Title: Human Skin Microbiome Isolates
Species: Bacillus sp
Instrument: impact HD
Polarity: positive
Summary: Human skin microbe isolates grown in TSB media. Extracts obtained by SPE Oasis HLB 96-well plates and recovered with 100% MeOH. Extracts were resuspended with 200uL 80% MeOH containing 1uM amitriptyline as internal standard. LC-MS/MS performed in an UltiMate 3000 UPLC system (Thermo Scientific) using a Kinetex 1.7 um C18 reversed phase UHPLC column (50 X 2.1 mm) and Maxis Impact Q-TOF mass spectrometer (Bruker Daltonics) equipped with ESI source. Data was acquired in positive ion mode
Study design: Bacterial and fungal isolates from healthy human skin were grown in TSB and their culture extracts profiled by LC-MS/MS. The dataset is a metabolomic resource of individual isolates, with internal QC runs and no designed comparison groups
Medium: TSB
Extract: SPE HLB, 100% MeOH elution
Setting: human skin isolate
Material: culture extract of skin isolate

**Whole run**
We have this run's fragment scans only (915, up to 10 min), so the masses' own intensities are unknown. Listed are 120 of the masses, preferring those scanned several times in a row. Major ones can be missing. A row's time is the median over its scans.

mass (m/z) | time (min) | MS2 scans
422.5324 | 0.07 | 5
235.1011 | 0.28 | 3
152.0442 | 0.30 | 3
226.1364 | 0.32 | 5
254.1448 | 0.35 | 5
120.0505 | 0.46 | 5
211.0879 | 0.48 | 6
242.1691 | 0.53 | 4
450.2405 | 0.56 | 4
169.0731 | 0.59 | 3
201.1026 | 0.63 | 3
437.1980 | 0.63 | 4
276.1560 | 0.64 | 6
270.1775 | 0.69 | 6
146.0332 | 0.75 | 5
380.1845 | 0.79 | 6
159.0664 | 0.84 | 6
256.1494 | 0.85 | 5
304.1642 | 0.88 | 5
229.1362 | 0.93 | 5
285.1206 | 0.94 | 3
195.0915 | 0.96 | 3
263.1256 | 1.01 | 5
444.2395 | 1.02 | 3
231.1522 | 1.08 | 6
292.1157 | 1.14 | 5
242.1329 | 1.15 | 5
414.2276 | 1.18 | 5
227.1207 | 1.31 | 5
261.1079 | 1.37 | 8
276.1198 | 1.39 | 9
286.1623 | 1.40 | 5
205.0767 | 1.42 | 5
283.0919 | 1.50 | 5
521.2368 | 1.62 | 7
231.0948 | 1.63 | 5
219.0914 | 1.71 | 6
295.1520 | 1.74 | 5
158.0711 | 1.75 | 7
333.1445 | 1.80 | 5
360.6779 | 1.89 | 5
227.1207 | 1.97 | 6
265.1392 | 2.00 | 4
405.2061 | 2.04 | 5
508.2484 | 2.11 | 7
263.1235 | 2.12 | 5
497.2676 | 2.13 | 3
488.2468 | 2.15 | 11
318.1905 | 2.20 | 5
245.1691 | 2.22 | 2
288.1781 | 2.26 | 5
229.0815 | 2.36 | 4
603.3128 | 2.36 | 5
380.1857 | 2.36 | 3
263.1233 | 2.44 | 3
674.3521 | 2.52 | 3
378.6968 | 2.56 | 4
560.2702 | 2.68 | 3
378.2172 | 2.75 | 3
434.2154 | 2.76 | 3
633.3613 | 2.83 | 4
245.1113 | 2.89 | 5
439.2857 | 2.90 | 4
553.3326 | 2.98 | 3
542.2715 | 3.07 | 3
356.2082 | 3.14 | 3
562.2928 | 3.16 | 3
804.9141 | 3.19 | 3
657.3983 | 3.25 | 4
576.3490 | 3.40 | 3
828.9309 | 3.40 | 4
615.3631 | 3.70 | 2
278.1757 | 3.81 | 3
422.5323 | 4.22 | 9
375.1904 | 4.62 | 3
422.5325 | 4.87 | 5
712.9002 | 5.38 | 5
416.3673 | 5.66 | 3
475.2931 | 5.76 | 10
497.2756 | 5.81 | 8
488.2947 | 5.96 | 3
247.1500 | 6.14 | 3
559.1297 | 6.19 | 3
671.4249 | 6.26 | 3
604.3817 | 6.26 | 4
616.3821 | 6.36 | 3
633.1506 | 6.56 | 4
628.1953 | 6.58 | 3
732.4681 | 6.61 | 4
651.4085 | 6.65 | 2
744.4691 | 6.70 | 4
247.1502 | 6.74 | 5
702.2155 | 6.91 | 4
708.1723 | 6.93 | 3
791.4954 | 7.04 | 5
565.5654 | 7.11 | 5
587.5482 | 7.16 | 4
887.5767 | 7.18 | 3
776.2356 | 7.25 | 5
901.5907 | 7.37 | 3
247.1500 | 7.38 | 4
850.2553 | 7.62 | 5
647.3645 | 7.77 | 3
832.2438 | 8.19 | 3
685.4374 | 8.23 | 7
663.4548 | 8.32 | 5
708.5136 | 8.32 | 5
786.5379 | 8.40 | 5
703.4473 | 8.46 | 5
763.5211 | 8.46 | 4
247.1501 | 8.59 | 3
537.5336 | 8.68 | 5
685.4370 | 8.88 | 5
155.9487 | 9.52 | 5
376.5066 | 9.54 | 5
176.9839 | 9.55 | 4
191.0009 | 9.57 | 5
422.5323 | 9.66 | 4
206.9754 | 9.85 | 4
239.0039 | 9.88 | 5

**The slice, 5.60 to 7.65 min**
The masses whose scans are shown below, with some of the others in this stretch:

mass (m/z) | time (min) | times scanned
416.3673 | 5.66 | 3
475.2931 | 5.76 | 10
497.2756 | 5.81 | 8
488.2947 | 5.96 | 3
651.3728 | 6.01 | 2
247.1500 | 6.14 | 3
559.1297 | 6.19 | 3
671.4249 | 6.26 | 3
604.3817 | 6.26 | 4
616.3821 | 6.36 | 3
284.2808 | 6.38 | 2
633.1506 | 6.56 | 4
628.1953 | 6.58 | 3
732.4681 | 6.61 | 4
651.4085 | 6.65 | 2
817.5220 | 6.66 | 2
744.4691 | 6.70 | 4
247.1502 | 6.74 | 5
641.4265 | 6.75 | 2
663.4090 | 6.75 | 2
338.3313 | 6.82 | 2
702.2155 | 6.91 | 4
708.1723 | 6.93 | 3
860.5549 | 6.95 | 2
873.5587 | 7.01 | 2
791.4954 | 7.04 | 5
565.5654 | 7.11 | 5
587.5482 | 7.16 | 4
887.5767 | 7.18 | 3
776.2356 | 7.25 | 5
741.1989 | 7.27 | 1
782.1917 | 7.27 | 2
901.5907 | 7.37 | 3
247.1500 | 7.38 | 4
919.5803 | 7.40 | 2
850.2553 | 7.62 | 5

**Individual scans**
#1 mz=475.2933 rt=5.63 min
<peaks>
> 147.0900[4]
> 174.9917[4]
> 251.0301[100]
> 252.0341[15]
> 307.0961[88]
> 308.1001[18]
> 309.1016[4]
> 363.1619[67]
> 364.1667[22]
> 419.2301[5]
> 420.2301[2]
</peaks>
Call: Best ion formula, uncertain: C26H35N8O+. Another ion of the same compound would help confirm this. Much of the strong signal is not assigned to this ion.

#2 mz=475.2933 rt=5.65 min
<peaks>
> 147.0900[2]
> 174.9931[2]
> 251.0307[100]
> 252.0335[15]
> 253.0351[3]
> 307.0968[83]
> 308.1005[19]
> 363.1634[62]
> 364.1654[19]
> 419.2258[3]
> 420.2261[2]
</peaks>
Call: Best ion formula, uncertain: C26H35N8O+. Another ion of the same compound would help confirm this. Much of the strong signal is not assigned to this ion.

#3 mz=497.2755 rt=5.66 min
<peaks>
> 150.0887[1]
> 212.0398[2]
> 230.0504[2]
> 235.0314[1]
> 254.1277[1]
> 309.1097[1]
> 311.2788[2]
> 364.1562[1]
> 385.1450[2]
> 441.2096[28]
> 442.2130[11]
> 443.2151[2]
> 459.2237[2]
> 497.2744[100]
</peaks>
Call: Best ion formula, uncertain: C26H34N8NaO+. A better scan would help confirm this.

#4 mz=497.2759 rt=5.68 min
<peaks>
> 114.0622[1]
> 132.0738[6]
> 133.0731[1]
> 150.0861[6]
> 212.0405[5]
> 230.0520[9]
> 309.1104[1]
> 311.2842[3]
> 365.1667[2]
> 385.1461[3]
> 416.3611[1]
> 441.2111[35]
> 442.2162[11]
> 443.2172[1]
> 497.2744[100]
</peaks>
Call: Best ion formula, uncertain: C26H34N8NaO+. A better scan would help confirm this.

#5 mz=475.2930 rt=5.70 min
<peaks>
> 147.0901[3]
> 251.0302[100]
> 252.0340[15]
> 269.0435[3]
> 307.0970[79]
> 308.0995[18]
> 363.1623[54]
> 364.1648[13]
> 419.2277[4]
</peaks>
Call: Best ion formula, uncertain: C26H35N8O+. Another ion of the same compound would help confirm this. Much of the strong signal is not assigned to this ion.

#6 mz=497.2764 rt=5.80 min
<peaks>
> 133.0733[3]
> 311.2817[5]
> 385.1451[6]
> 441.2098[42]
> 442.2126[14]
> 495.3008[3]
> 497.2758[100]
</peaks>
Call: Best ion formula, uncertain: C27H37N4O5+. A better scan would help confirm this.

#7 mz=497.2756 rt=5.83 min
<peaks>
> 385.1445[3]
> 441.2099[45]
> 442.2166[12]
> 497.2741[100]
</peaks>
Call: Best ion formula, uncertain: C27H37N4O5+. A better scan would help confirm this.

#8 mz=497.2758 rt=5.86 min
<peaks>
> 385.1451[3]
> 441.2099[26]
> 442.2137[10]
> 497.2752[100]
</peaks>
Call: Best ion formula, uncertain: C27H37N4O5+. A better scan would help confirm this.

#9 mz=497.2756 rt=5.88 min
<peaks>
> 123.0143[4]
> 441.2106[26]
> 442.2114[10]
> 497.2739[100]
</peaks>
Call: Best ion formula, uncertain: C27H37N4O5+. A better scan would help confirm this.

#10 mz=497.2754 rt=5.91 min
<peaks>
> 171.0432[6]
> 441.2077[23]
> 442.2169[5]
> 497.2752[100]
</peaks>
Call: Best ion formula, uncertain: C27H37N4O5+. A better scan would help confirm this.

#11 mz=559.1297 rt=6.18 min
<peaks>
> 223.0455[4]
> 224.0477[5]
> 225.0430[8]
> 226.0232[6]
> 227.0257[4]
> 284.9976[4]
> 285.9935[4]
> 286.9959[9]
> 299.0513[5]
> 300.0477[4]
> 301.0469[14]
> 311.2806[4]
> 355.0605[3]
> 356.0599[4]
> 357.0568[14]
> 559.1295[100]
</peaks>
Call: Best ion formula, uncertain: C26H25ClN6NaO3S+. A better scan would help confirm this.
Possible structures for C26H25ClN6O3S [M+Na]+ (probability): N#CCCN(C1CCCC1)S(=O)(=O)c1ccc(Nc2ncc3c(n2)-c2ccc(Cl)cc2NC(=O)C3)cc1, p=8% | [C-]#[N+]CCN(C1CCCC1)S(=O)(=O)c1ccc(Nc2ncc3c(n2)-c2ccc(Cl)cc2NC(=O)C3)cc1, p=3% | not listed, p=89%
Fragment ions: 300.0477 C19H10NOS+ | 559.1295 C26H25ClN6NaO3S+ (precursor)

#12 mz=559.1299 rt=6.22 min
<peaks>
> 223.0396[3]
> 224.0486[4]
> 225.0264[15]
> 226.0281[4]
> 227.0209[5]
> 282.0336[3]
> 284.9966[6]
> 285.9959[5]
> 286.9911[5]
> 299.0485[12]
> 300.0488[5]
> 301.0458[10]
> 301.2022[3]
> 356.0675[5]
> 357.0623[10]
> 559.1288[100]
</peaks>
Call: Best ion formula, uncertain: C26H25ClN6NaO3S+. A better scan would help confirm this.
Possible structures for C26H25ClN6O3S [M+Na]+ (probability): N#CCCN(C1CCCC1)S(=O)(=O)c1ccc(Nc2ncc3c(n2)-c2ccc(Cl)cc2NC(=O)C3)cc1, p=8% | [C-]#[N+]CCN(C1CCCC1)S(=O)(=O)c1ccc(Nc2ncc3c(n2)-c2ccc(Cl)cc2NC(=O)C3)cc1, p=3% | not listed, p=89%

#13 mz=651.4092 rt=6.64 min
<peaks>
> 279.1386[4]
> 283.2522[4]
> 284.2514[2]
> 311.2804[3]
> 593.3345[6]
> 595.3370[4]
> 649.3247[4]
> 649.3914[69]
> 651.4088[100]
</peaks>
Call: Best ion formula, uncertain: C34H60NaO10+. A better scan would help confirm this.

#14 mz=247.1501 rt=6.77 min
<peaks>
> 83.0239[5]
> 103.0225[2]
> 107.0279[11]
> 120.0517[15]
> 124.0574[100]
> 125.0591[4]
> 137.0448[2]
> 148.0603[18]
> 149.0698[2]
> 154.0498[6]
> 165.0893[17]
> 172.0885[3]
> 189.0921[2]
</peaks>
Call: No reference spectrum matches. No confident formula.

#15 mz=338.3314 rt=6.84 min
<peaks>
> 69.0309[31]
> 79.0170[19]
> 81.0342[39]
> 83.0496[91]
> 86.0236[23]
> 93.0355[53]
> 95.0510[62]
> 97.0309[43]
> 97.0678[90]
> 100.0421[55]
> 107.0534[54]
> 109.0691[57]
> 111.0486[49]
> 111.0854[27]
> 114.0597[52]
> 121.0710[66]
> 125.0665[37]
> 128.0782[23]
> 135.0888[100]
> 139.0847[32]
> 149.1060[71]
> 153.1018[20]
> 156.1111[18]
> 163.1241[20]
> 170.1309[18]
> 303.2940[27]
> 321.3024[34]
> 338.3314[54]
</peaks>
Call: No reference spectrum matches. No confident formula. Neutral losses: H2O + NH3 to 303.2940. Low-mass fragments fit 86.0236 C3H4NO2+, 83.0496 C5H7O+.

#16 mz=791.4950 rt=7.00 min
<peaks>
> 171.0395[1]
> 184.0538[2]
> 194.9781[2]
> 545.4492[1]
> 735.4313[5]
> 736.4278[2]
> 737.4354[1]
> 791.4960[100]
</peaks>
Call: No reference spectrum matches. No confident formula. Neutral losses: C4H8 to 735.4313. Low-mass fragments fit 171.0395 C6H7N2O4+.

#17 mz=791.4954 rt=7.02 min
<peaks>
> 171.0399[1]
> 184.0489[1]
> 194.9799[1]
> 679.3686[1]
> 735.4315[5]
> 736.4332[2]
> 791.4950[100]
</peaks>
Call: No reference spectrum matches. No confident formula. Neutral losses: C4H8 to 735.4315. Low-mass fragments fit 171.0399 C6H7N2O4+.

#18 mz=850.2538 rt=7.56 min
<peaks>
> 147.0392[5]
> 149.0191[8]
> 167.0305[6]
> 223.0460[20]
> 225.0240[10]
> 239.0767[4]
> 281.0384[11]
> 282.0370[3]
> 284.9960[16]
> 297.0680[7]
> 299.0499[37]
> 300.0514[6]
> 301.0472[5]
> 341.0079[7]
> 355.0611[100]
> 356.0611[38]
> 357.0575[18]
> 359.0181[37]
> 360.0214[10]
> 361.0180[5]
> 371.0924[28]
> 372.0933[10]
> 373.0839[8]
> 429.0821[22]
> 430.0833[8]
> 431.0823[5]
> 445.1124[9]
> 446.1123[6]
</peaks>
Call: Best ion formula, uncertain: C42H44NO18+. Another ion of the same compound would help confirm this.
Fragment ions: 225.0240 C6H9O9+ | 239.0767 C8H15O8+ | 284.9960 C6H7NO12+• | 356.0611 C14H14NO10+ | 361.0180 C16H9O10+ | 371.0924 C23H15O5+ | 429.0821 C21H17O10+ | 431.0823 C17H19O13+ | 445.1124 C22H21O10+

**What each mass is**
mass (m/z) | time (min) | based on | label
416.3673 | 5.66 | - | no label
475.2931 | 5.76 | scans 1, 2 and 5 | tentatively C26H35N8O+ (the spectrum may be mixed)
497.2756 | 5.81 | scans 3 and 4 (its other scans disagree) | tentatively C26H34N8NaO+
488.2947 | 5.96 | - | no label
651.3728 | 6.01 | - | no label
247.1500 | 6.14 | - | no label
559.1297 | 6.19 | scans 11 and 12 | tentatively C26H25ClN6NaO3S+
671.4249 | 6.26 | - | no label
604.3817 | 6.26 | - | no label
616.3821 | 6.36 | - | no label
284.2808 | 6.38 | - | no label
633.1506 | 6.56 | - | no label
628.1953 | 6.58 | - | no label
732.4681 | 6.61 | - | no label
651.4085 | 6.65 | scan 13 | tentatively C34H60NaO10+
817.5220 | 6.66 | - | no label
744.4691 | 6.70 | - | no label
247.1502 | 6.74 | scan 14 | no label
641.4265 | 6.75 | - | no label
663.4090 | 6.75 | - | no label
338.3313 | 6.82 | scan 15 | no label
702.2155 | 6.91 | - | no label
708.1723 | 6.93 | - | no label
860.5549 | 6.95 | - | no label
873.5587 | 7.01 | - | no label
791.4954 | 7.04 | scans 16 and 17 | no label
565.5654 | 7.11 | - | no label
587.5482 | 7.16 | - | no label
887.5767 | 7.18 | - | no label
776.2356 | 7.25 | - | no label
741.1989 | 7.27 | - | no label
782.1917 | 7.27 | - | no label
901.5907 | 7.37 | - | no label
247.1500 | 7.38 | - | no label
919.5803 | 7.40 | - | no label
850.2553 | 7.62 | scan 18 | tentatively C42H44NO18+